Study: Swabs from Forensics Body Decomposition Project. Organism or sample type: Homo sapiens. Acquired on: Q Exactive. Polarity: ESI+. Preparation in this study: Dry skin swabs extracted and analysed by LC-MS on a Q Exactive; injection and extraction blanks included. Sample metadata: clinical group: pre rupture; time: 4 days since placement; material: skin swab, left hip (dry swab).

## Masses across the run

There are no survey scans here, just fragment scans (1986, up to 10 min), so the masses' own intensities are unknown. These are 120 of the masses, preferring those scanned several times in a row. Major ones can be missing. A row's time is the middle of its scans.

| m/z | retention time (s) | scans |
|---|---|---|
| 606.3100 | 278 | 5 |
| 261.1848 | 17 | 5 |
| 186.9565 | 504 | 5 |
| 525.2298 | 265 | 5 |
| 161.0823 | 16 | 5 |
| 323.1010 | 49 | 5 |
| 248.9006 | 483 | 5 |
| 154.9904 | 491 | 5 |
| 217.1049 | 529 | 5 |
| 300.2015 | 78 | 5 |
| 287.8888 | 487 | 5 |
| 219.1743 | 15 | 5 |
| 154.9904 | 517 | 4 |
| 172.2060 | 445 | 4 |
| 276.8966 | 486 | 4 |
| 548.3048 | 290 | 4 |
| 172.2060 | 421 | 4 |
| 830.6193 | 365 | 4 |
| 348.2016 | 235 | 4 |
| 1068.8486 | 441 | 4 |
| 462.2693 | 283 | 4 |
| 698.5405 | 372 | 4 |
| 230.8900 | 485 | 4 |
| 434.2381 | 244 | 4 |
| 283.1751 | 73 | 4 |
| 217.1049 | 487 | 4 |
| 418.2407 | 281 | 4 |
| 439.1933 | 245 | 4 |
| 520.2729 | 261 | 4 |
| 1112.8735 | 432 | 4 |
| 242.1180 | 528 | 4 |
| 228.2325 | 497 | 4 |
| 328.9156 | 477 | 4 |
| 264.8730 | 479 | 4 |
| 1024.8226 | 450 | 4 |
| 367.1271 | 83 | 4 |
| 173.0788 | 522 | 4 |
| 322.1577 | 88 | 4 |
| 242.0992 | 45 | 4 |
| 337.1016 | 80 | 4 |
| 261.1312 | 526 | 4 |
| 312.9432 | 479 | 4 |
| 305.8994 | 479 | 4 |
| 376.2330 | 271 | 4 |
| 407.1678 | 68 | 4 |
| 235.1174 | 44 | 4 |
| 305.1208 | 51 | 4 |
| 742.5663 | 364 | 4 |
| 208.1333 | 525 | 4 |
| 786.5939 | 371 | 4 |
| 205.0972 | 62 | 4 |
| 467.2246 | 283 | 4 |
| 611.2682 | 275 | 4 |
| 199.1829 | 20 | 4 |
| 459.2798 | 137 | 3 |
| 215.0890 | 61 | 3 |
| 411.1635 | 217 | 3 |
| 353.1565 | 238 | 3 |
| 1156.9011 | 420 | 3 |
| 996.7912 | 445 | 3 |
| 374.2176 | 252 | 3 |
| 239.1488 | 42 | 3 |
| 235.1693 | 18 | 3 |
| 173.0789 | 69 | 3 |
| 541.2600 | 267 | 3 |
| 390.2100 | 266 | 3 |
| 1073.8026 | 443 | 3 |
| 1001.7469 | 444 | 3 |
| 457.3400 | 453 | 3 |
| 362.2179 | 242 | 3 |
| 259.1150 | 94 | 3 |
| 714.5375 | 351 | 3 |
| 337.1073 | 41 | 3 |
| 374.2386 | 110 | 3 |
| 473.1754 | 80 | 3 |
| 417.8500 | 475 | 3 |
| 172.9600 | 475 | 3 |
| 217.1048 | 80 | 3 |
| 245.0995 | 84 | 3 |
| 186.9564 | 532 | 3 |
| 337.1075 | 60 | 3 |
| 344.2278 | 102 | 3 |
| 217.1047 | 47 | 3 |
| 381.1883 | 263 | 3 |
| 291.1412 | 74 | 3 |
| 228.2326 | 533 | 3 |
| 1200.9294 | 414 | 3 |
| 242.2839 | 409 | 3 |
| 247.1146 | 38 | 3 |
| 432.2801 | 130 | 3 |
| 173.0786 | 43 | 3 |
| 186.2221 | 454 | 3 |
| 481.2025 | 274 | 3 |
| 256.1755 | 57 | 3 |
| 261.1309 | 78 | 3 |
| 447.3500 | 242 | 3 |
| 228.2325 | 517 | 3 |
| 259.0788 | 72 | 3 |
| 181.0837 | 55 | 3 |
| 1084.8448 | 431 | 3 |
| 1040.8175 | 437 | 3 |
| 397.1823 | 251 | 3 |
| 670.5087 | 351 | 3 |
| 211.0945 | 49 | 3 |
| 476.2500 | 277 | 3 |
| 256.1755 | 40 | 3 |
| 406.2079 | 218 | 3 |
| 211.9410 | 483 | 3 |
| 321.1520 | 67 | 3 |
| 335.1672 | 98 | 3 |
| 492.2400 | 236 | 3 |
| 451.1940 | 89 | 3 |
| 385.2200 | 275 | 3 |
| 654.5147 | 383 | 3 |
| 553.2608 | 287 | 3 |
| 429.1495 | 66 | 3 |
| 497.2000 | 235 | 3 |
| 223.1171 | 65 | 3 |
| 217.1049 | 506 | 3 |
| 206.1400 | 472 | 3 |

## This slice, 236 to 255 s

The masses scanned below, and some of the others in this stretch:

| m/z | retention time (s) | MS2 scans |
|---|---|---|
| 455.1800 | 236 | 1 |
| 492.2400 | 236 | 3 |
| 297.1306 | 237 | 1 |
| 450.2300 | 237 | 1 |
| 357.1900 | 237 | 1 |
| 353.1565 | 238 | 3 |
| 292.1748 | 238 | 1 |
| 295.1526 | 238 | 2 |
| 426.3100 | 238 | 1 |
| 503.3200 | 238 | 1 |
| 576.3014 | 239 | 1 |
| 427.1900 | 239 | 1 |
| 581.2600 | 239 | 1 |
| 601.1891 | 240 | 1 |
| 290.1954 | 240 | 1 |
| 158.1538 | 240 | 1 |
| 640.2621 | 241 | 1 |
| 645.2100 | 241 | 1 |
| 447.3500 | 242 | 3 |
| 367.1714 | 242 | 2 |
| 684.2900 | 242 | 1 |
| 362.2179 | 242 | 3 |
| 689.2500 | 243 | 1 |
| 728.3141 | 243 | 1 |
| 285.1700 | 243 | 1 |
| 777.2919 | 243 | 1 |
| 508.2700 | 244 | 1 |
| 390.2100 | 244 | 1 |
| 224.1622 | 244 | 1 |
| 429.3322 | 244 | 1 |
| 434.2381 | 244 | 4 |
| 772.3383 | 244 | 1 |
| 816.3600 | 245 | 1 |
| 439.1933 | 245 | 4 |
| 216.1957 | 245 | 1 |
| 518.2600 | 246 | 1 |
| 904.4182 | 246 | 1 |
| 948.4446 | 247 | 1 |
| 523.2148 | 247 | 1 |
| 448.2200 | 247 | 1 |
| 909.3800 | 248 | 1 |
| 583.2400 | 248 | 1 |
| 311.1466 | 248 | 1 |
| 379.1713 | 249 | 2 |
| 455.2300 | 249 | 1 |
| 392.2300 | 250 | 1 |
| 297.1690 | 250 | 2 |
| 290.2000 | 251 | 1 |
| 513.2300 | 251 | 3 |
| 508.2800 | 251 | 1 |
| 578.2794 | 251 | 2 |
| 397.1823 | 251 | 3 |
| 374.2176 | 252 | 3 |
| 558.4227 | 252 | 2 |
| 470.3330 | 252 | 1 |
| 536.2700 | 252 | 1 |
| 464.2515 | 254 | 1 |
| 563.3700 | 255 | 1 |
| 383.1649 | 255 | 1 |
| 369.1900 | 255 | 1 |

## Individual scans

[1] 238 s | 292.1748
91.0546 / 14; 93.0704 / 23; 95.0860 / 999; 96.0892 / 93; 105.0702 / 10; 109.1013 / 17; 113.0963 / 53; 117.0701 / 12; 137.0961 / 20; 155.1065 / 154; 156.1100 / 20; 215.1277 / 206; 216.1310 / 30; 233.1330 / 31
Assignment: C13H26NO6+; most likely C13H22O6 as [M+NH4]+. No structure assigned. Estimated probability 0.99. Class: Carboxylic acids and derivatives.
Fragment ions:
  95.0860 = C7H11+ (C6H15NO6 lost)
  113.0963 = C7H13O+ (C6H13NO5 lost)
  155.1065 = C9H15O2+ (C4H11NO4 lost)
  215.1277 = C11H19O4+ (C2H7NO2 lost)

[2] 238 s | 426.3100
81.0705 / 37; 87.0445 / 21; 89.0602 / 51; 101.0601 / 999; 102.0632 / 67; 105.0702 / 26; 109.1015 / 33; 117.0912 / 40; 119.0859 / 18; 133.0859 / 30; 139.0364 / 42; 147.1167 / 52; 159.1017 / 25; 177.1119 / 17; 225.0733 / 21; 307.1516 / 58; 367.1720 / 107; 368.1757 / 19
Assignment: By mass alone: 147.1167 C11H15+, 101.0601 C5H9O2+, 89.0602 C4H9O2+.

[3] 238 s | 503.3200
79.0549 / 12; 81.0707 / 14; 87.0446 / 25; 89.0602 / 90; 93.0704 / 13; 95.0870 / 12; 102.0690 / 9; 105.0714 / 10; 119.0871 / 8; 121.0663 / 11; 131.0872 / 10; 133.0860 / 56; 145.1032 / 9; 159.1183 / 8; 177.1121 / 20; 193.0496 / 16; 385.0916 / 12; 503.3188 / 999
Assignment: By mass alone: 93.0704 C7H9+, 89.0602 C4H9O2+, 87.0446 C4H7O2+, 81.0707 C6H9+, 79.0549 C6H7+. Commonly read as 89.0602 (polyethylene glycol unit), though other structures fit.

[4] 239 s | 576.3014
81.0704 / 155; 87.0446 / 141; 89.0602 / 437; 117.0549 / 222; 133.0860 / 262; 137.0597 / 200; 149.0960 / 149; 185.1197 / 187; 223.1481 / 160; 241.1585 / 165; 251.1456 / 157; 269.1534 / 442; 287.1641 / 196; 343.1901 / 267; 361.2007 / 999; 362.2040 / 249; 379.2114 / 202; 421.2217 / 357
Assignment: C27H46NO12+; most likely C27H42O12 as [M+NH4]+. No structure assigned. Estimated probability 0.96.
Fragment ions:
  81.0704 = C6H9+
  87.0446 = C4H7O2+
  89.0602 = C4H9O2+
  117.0549 = C5H9O3+
  137.0597 = C8H9O2+
  149.0960 = C10H13O+
  185.1197 = C13H15N+•
  223.1481 = C17H19+
  241.1585 = C17H21O+
  269.1534 = C18H21O2+
  287.1641 = C18H23O3+
  379.2114 = C21H31O6+ (C6H15NO6 lost)

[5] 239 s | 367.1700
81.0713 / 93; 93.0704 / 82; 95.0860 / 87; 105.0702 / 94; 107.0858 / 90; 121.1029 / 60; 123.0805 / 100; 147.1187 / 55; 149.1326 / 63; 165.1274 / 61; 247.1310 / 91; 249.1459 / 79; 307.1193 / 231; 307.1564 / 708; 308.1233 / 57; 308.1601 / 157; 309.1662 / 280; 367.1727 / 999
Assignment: By mass alone: 149.1326 C11H17+, 107.0858 C8H11+, 105.0702 C8H9+, 95.0860 C7H11+, 93.0704 C7H9+.

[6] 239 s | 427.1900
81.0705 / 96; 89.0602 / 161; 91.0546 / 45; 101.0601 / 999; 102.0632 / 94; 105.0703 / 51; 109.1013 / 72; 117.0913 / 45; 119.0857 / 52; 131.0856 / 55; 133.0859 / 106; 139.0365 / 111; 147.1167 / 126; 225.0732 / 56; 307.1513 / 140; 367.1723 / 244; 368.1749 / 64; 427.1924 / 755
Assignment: By mass alone: 147.1167 C11H15+, 131.0856 C10H11+, 119.0857 C9H11+, 109.1013 C8H13+, 105.0703 C8H9+, 101.0601 C5H9O2+, 89.0602 C4H9O2+, 81.0705 C6H9+. Commonly read as 89.0602 (polyethylene glycol unit), though other structures fit.

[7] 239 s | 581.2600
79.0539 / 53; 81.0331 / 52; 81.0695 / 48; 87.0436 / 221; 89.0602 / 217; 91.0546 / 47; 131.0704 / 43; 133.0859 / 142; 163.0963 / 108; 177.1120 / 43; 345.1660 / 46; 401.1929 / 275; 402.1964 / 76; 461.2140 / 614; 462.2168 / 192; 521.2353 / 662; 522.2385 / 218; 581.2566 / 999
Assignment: Ion formula probably C27H42NaO12+. Estimated probability 0.72.
Fragment ions:
  79.0539 = C6H7+
  81.0331 = C5H5O+
  81.0695 = C6H9+
  87.0436 = C4H7O2+
  89.0602 = C4H9O2+
  91.0546 = C7H7+
  131.0704 = C6H11O3+
  163.0963 = C7H15O4+
  401.1929 = C21H30NaO6+ (C6H12O6 lost)
  461.2140 = C23H34NaO8+ (C4H8O4 lost)
  521.2353 = C25H38NaO10+ (C2H4O2 lost)
  581.2566 = C27H42NaO12+ (precursor)

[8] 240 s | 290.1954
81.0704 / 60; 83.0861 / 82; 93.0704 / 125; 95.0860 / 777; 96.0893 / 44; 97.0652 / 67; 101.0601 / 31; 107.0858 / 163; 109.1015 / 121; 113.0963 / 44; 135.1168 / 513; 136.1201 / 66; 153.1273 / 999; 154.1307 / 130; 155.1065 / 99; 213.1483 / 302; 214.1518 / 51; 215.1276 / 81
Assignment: C14H28NO5+; most likely C14H24O5 as [M+NH4]+. No structure assigned. Estimated probability 0.98.
Fragment ions:
  81.0704 = C6H9+
  83.0861 = C6H11+
  93.0704 = C7H9+
  95.0860 = C7H11+ (C7H17NO5 lost)
  97.0652 = C6H9O+ (C8H19NO4 lost)
  107.0858 = C8H11+
  109.1015 = C8H13+ (C6H15NO5 lost)
  113.0963 = C7H13O+ (C7H15NO4 lost)
  135.1168 = C10H15+
  153.1273 = C10H17O+ (C4H11NO4 lost)
  155.1065 = C9H15O2+ (C5H13NO3 lost)
  213.1483 = C12H21O3+ (C2H7NO2 lost)
  215.1276 = C11H19O4+ (C3H9NO lost)

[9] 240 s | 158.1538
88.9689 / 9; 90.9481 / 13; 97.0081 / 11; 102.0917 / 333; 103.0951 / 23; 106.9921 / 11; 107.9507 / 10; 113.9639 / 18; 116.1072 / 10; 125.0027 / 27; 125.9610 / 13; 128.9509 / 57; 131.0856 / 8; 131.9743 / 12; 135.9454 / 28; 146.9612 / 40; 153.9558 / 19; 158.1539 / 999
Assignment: C9H20NO+; most likely C9H19NO as [M+H]+. No structure assigned. Estimated probability 0.96.
Fragment ions:
  102.0917 = C5H12NO+ (C4H8 lost)
  158.1539 = C9H20NO+ (precursor)

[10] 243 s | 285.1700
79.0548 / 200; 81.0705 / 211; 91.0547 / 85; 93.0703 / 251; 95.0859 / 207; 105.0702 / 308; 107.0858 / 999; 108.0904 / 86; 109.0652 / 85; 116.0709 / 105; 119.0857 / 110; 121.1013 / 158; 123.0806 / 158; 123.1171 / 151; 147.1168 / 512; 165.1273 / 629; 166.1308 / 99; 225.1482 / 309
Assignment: C15H25O5+; most likely C15H24O5 as [M+H]+. No structure assigned. Estimated probability 0.92.
Fragment ions:
  79.0548 = C6H7+
  81.0705 = C6H9+
  91.0547 = C7H7+ (C8H18O5 lost)
  93.0703 = C7H9+ (C8H16O5 lost)
  95.0859 = C7H11+ (C8H14O5 lost)
  105.0702 = C8H9+ (C7H16O5 lost)
  107.0858 = C8H11+ (C7H14O5 lost)
  109.0652 = C7H9O+ (C8H16O4 lost)
  119.0857 = C9H11+ (C6H14O5 lost)
  121.1013 = C9H13+ (C6H12O5 lost)
  123.0806 = C8H11O+ (C7H14O4 lost)
  123.1171 = C9H15+ (C6H10O5 lost)
  147.1168 = C11H15+ (C4H10O5 lost)
  165.1273 = C11H17O+ (C4H8O4 lost)
  225.1482 = C13H21O3+ (C2H4O2 lost)

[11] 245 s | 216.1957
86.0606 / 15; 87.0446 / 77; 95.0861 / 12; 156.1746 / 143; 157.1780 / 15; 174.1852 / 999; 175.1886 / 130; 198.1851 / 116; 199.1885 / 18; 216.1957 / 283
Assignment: C12H26NO2+; most likely C12H25NO2 as [M+H]+. No structure assigned. Estimated probability 1.00. Class: Carboxylic acids and derivatives.
Candidates for C12H25NO2 [M+H]+, with the chance of each:
  CCCCCCCCN(CCO)C(C)=O (in silico): 0.20
  not listed: 0.80
Fragment ions:
  87.0446 = C4H7O2+ (C8H19N lost)
  156.1746 = C10H22N+ (C2H4O2 lost)
  174.1852 = C10H24NO+ (C2H2O lost)
  198.1851 = C12H24NO+ (H2O lost)
  216.1957 = C12H26NO2+ (precursor)

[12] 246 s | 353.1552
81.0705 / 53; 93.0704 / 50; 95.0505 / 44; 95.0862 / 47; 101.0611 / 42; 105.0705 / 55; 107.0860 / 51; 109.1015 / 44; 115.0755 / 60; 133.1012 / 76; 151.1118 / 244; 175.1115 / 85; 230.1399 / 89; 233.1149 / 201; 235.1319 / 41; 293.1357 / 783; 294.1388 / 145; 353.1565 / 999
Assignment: C16H26NaO7+; most likely C16H26O7 as [M+Na]+. No structure assigned. Estimated probability 0.97.
Fragment ions:
  81.0705 = C6H9+
  93.0704 = C7H9+
  95.0862 = C7H11+
  105.0705 = C8H9+
  107.0860 = C8H11+
  109.1015 = C8H13+
  115.0755 = C6H11O2+
  151.1118 = C10H15O+
  175.1115 = C12H15O+
  233.1149 = C12H18NaO3+ (C4H8O4 lost)
  235.1319 = C12H20NaO3+ (C4H6O4 lost)
  293.1357 = C14H22NaO5+ (C2H4O2 lost)
  353.1565 = C16H26NaO7+ (precursor)

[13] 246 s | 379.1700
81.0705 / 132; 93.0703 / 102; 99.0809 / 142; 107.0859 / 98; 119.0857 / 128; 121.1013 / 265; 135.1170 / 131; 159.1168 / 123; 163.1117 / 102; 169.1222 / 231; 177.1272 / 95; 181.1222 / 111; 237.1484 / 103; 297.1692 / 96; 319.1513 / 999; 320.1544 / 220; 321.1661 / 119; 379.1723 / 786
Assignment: C18H28NaO7+; most likely C18H28O7 as [M+Na]+. No structure assigned. Estimated probability 0.96.
Fragment ions:
  81.0705 = C6H9+
  93.0703 = C7H9+
  99.0809 = C6H11O+
  107.0859 = C8H11+
  119.0857 = C9H11+
  121.1013 = C9H13+
  135.1170 = C10H15+
  159.1168 = C12H15+
  163.1117 = C11H15O+
  169.1222 = C10H17O2+
  177.1272 = C12H17O+
  181.1222 = C11H17O2+ (C7H11NaO5 lost)
  237.1484 = C14H21O3+ (C4H7NaO4 lost)
  319.1513 = C16H24NaO5+ (C2H4O2 lost)
  379.1723 = C18H28NaO7+ (precursor)

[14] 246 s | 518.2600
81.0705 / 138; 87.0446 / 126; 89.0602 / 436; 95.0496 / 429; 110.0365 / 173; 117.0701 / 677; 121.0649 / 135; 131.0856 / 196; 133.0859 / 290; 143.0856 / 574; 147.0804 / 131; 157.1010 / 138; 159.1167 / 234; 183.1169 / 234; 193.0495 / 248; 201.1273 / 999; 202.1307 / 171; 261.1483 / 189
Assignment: C24H40NO11+; most likely C24H36O11 as [M+NH4]+. No structure assigned. Estimated probability 0.93.
Fragment ions:
  81.0705 = C6H9+
  87.0446 = C4H7O2+
  89.0602 = C4H9O2+
  95.0496 = C6H7O+
  110.0365 = C6H6O2+•
  117.0701 = C9H9+
  121.0649 = C8H9O+
  131.0856 = C10H11+
  143.0856 = C11H11+
  147.0804 = C10H11O+
  157.1010 = C12H13+
  159.1167 = C12H15+
  183.1169 = C14H15+
  193.0495 = C10H9O4+
  201.1273 = C14H17O+
  261.1483 = C16H21O3+

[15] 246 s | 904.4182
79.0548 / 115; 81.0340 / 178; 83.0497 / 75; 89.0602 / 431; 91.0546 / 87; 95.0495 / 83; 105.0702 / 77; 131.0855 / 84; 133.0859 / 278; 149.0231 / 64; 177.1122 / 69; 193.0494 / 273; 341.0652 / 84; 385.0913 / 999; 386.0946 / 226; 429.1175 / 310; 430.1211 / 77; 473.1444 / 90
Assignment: Ion formula probably C42H66NO20+. Estimated probability 0.68.
Fragment ions:
  79.0548 = C6H7+
  81.0340 = C5H5O+
  83.0497 = C5H7O+
  89.0602 = C4H9O2+
  91.0546 = C7H7+
  95.0495 = C6H7O+
  105.0702 = C8H9+
  131.0855 = C10H11+
  149.0231 = C8H5O3+
  193.0494 = C10H9O4+
  341.0652 = C18H13O7+
  385.0913 = C20H17O8+
  429.1175 = C22H21O9+
  473.1444 = C24H25O10+

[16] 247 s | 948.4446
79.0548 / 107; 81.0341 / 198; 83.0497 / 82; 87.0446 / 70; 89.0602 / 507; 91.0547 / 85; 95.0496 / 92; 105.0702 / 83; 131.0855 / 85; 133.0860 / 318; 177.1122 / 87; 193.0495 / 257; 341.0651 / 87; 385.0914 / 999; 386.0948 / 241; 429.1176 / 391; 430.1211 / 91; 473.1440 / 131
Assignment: By mass alone: 131.0855 C10H11+, 105.0702 C8H9+, 95.0496 C6H7O+, 91.0547 C7H7+, 89.0602 C4H9O2+, 87.0446 C4H7O2+, 83.0497 C5H7O+, 81.0341 C5H5O+, 79.0548 C6H7+. Commonly read as 89.0602 (polyethylene glycol unit), though other structures fit.

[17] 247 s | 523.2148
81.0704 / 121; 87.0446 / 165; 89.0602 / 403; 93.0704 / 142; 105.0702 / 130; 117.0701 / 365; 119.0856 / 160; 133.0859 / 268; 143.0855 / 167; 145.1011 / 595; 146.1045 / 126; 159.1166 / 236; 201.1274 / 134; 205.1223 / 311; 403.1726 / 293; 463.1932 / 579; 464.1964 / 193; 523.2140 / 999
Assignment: Comes out with scan 14, and together they fit one molecule, C24H36O11, as [M+NH4]+ there and [M+Na]+ here. So this ion is probably C24H36NaO11+.
Fragment ions:
  81.0704 = C6H9+
  87.0446 = C4H7O2+
  89.0602 = C4H9O2+
  93.0704 = C7H9+
  105.0702 = C8H9+
  117.0701 = C9H9+
  119.0856 = C9H11+
  143.0855 = C11H11+
  145.1011 = C11H13+
  159.1166 = C12H15+
  201.1274 = C14H17O+
  205.1223 = C13H17O2+
  403.1726 = C20H28NaO7+ (C4H8O4 lost)
  463.1932 = C22H32NaO9+ (C2H4O2 lost)
  523.2140 = C24H36NaO11+ (precursor)

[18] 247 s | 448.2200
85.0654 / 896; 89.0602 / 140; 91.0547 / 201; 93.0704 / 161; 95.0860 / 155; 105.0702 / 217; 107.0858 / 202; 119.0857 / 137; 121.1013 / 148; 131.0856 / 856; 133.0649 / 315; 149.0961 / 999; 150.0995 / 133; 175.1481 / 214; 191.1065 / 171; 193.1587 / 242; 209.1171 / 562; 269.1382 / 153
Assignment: C20H34NO10+; most likely C20H30O10 as [M+NH4]+. No structure assigned. Estimated probability 0.93.
Candidates for C20H30O10 [M+NH4]+, with the chance of each:
  CC(=O)OC(C)CC(CC(CC1CC(OC(C)=O)CC(=O)O1)OC(C)=O)OC(C)=O: 0.07
  CC(=O)OCC1C(COC(C)=O)C(COC(C)=O)C(COC(C)=O)C1COC(C)=O: 0.07
  not listed: 0.86
Fragment ions:
  85.0654 = C5H9O+
  89.0602 = C4H9O2+
  91.0547 = C7H7+
  93.0704 = C7H9+
  95.0860 = C7H11+
  105.0702 = C8H9+
  107.0858 = C8H11+
  119.0857 = C9H11+
  121.1013 = C9H13+
  131.0856 = C10H11+
  133.0649 = C9H9O+
  149.0961 = C10H13O+
  175.1481 = C13H19+
  191.1065 = C12H15O2+
  193.1587 = C13H21O+
  209.1171 = C12H17O3+
  269.1382 = C14H21O5+ (C6H13NO5 lost)

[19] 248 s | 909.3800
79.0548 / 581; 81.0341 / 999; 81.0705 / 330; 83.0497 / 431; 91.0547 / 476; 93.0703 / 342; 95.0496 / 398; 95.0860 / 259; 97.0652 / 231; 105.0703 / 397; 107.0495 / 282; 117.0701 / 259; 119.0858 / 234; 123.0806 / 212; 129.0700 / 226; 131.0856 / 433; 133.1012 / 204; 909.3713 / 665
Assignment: By mass alone: 131.0856 C10H11+, 129.0700 C10H9+, 123.0806 C8H11O+, 119.0858 C9H11+, 117.0701 C9H9+, 107.0495 C7H7O+, 105.0703 C8H9+, 97.0652 C6H9O+, 95.0860 C7H11+, 95.0496 C6H7O+, 93.0703 C7H9+, 91.0547 C7H7+, 83.0497 C5H7O+, 81.0705 C6H9+, 81.0341 C5H5O+, 79.0548 C6H7+. Commonly read as 91.0547 (benzyl or tropylium), though other structures fit.

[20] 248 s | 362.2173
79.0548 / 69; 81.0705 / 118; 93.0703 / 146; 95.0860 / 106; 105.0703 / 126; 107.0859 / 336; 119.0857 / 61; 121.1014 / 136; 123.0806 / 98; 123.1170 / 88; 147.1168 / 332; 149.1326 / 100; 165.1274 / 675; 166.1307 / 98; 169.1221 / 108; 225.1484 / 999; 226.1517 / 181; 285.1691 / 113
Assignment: C17H32NO7+; most likely C17H28O7 as [M+NH4]+. No structure assigned. Estimated probability 0.98. Class: Carboxylic acids and derivatives.
Fragment ions:
  79.0548 = C6H7+
  81.0705 = C6H9+
  93.0703 = C7H9+
  95.0860 = C7H11+
  105.0703 = C8H9+
  107.0859 = C8H11+
  119.0857 = C9H11+
  121.1014 = C9H13+
  123.0806 = C8H11O+
  123.1170 = C9H15+
  147.1168 = C11H15+
  149.1326 = C11H17+
  165.1274 = C11H17O+ (C6H15NO6 lost)
  169.1221 = C10H17O2+ (C7H15NO5 lost)
  225.1484 = C13H21O3+ (C4H11NO4 lost)
  285.1691 = C15H25O5+ (C2H7NO2 lost)

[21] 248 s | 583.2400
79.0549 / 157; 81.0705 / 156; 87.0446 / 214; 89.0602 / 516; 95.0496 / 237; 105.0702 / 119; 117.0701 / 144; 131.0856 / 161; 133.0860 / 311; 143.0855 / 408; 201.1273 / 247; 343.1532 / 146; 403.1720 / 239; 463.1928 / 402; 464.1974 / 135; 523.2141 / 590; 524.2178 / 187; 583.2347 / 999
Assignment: By mass alone: 143.0855 C11H11+, 131.0856 C10H11+, 117.0701 C9H9+, 105.0702 C8H9+, 95.0496 C6H7O+, 89.0602 C4H9O2+, 87.0446 C4H7O2+, 81.0705 C6H9+, 79.0549 C6H7+. Commonly read as 89.0602 (polyethylene glycol unit), though other structures fit.

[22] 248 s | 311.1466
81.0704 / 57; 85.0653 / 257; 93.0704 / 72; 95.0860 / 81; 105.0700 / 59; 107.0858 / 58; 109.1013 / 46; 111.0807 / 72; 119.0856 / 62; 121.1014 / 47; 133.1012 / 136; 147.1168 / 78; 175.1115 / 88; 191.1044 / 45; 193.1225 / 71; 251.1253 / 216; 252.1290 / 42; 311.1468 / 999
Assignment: C14H24NaO6+; most likely C14H24O6 as [M+Na]+. No structure assigned. Estimated probability 0.99.
Fragment ions:
  81.0704 = C6H9+
  85.0653 = C5H9O+
  93.0704 = C7H9+
  95.0860 = C7H11+
  105.0700 = C8H9+
  107.0858 = C8H11+
  109.1013 = C8H13+
  111.0807 = C7H11O+
  119.0856 = C9H11+
  121.1014 = C9H13+ (C5H11NaO6 lost)
  147.1168 = C11H15+
  175.1115 = C12H15O+
  191.1044 = C10H16NaO2+ (C4H8O4 lost)
  193.1225 = C12H17O2+
  251.1253 = C12H20NaO4+ (C2H4O2 lost)
  311.1468 = C14H24NaO6+ (precursor)

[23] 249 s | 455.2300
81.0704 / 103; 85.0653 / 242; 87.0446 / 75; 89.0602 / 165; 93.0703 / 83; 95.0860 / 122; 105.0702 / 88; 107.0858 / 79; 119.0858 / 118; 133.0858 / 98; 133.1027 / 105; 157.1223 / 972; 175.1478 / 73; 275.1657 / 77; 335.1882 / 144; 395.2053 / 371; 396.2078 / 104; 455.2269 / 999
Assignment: By mass alone: 119.0858 C9H11+, 107.0858 C8H11+, 105.0702 C8H9+, 95.0860 C7H11+, 93.0703 C7H9+, 89.0602 C4H9O2+, 87.0446 C4H7O2+, 85.0653 C5H9O+, 81.0704 C6H9+. Commonly read as 89.0602 (polyethylene glycol unit), though other structures fit.

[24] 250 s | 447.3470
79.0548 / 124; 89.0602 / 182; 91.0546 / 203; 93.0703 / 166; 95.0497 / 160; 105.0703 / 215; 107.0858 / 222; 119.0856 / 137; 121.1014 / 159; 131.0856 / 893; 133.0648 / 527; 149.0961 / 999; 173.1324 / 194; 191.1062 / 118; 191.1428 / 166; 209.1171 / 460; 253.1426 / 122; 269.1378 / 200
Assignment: Ion formula C28H47O4+; adduct and structure open. Estimated probability 0.95.
Fragment ions:
  79.0548 = C6H7+
  91.0546 = C7H7+
  93.0703 = C7H9+
  95.0497 = C6H7O+
  105.0703 = C8H9+
  107.0858 = C8H11+
  119.0856 = C9H11+
  121.1014 = C9H13+
  131.0856 = C10H11+
  133.0648 = C9H9O+
  149.0961 = C10H13O+
  173.1324 = C13H17+
  191.1062 = C12H15O2+
  191.1428 = C13H19O+
  209.1171 = C12H17O3+

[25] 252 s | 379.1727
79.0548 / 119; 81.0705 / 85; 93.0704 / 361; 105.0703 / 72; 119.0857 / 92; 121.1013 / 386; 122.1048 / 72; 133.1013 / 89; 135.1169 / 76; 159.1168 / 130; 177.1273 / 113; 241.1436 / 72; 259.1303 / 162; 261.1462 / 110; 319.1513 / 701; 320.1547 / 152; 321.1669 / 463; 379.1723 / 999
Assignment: C18H28NaO7+; most likely C18H28O7 as [M+Na]+. No structure assigned. Estimated probability 0.94. Class: Carboxylic acids and derivatives.
Fragment ions:
  79.0548 = C6H7+
  81.0705 = C6H9+
  93.0704 = C7H9+
  105.0703 = C8H9+
  119.0857 = C9H11+
  121.1013 = C9H13+
  135.1169 = C10H15+
  159.1168 = C12H15+
  177.1273 = C12H17O+
  241.1436 = C13H21O4+ (C5H7NaO3 lost)
  259.1303 = C14H20NaO3+ (C4H8O4 lost)
  261.1462 = C14H22NaO3+ (C4H6O4 lost)
  319.1513 = C16H24NaO5+ (C2H4O2 lost)
  321.1669 = C16H26NaO5+ (C2H2O2 lost)
  379.1723 = C18H28NaO7+ (precursor)

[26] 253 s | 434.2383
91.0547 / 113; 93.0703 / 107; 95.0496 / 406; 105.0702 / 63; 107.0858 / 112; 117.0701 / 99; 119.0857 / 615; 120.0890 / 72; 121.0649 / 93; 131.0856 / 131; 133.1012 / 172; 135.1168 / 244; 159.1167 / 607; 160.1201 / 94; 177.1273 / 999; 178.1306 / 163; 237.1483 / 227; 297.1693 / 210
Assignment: C20H36NO9+; most likely C20H32O9 as [M+NH4]+. No structure assigned. Estimated probability 0.98. Class: Carboxylic acids and derivatives.
Fragment ions:
  91.0547 = C7H7+
  93.0703 = C7H9+
  95.0496 = C6H7O+
  105.0702 = C8H9+
  107.0858 = C8H11+
  117.0701 = C9H9+
  119.0857 = C9H11+
  121.0649 = C8H9O+
  131.0856 = C10H11+
  135.1168 = C10H15+
  159.1167 = C12H15+
  177.1273 = C12H17O+
  237.1483 = C14H21O3+ (C6H15NO6 lost)
  297.1693 = C16H25O5+ (C4H11NO4 lost)

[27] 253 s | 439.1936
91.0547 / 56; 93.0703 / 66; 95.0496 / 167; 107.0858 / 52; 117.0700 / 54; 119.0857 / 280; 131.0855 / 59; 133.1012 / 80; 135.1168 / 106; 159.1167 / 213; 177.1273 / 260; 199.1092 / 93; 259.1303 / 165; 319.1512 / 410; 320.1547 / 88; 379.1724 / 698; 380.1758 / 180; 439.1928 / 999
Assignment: Comes out with scan 26, and the two masses fit one molecule, C20H32O9, as [M+NH4]+ there and [M+Na]+ here. So this ion is probably C20H32NaO9+.
Fragment ions:
  91.0547 = C7H7+
  93.0703 = C7H9+
  95.0496 = C6H7O+
  107.0858 = C8H11+
  117.0700 = C9H9+
  119.0857 = C9H11+
  131.0855 = C10H11+
  135.1168 = C10H15+
  159.1167 = C12H15+
  177.1273 = C12H17O+
  199.1092 = C12H16NaO+
  259.1303 = C14H20NaO3+ (C6H12O6 lost)
  319.1512 = C16H24NaO5+ (C4H8O4 lost)
  379.1724 = C18H28NaO7+ (C2H4O2 lost)
  439.1928 = C20H32NaO9+ (precursor)

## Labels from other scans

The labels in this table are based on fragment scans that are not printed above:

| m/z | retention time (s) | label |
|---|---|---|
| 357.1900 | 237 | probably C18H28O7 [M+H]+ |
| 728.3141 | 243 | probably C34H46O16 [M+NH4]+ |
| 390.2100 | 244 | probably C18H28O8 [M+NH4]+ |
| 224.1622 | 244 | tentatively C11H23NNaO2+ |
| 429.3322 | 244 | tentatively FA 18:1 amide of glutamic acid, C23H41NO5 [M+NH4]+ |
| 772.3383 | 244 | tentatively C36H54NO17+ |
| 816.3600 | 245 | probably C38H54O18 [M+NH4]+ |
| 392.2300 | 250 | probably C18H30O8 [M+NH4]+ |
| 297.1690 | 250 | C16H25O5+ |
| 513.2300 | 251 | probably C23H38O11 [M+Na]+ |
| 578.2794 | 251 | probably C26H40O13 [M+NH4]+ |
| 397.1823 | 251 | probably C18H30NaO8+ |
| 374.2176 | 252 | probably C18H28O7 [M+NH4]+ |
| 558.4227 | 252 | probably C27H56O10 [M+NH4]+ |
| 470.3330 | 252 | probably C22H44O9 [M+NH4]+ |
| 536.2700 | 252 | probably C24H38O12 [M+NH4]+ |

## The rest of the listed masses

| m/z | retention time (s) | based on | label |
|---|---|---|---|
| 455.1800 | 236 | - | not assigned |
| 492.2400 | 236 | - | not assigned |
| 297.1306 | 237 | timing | probably [M+Na]+ of the molecule that gives 292.1748 (C13H22O6) |
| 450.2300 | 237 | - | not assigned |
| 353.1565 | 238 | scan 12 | probably C16H26O7 [M+Na]+ |
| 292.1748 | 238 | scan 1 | probably C13H22O6 [M+NH4]+ |
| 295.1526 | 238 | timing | probably [M+H-2H2O]+ of the molecule that gives 353.1565 (C16H26O7) |
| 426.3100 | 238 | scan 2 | not assigned |
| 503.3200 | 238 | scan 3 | not assigned |
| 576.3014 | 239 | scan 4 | probably C27H42O12 [M+NH4]+ |
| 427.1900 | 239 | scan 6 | not assigned |
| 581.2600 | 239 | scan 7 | tentatively C27H42NaO12+ |
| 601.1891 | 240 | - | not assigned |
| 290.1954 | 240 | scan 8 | probably C14H24O5 [M+NH4]+ |
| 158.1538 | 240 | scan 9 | probably C9H19NO [M+H]+ |
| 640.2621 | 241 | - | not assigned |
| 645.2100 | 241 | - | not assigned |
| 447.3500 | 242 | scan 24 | C28H47O4+ |
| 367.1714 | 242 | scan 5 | not assigned |
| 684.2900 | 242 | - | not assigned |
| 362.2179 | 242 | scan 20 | probably C17H28O7 [M+NH4]+ |
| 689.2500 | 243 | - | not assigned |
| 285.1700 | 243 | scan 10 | probably C15H24O5 [M+H]+ |
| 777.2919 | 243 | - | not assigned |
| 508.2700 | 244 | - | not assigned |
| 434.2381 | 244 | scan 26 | probably C20H32O9 [M+NH4]+ |
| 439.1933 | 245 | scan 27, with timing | probably [M+Na]+ of the molecule that gives 434.2381 (C20H32O9) |
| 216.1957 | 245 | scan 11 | probably C12H25NO2 [M+H]+ |
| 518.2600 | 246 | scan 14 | probably C24H36O11 [M+NH4]+ |
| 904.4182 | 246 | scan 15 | tentatively C42H66NO20+ |
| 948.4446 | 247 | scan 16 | not assigned |
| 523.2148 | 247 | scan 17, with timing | probably [M+Na]+ of the molecule that gives 518.2600 (C24H36O11) |
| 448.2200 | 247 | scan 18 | probably C20H30O10 [M+NH4]+ |
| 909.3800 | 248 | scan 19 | not assigned |
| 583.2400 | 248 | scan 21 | not assigned |
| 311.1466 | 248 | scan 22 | probably C14H24O6 [M+Na]+ |
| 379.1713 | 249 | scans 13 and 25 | probably C18H28O7 [M+Na]+ |
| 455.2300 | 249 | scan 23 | not assigned |
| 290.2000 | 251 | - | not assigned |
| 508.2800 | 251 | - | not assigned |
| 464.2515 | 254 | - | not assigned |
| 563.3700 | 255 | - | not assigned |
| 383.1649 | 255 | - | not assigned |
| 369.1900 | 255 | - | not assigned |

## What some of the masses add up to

- At 238 s, 2 masses probably come from one molecule, C16H26O7: 353.1565 [M+Na]+ and 295.1526 [M+H-2H2O]+.
- At 238 s, 2 masses probably come from one molecule, C13H22O6: 292.1748 [M+NH4]+ and 297.1306 [M+Na]+.
- At 244 s, 2 masses probably come from one molecule, C20H32O9: 434.2381 [M+NH4]+ and 439.1933 [M+Na]+.
- At 246 s, 2 masses probably come from one molecule, C24H36O11: 518.2600 [M+NH4]+ and 523.2148 [M+Na]+.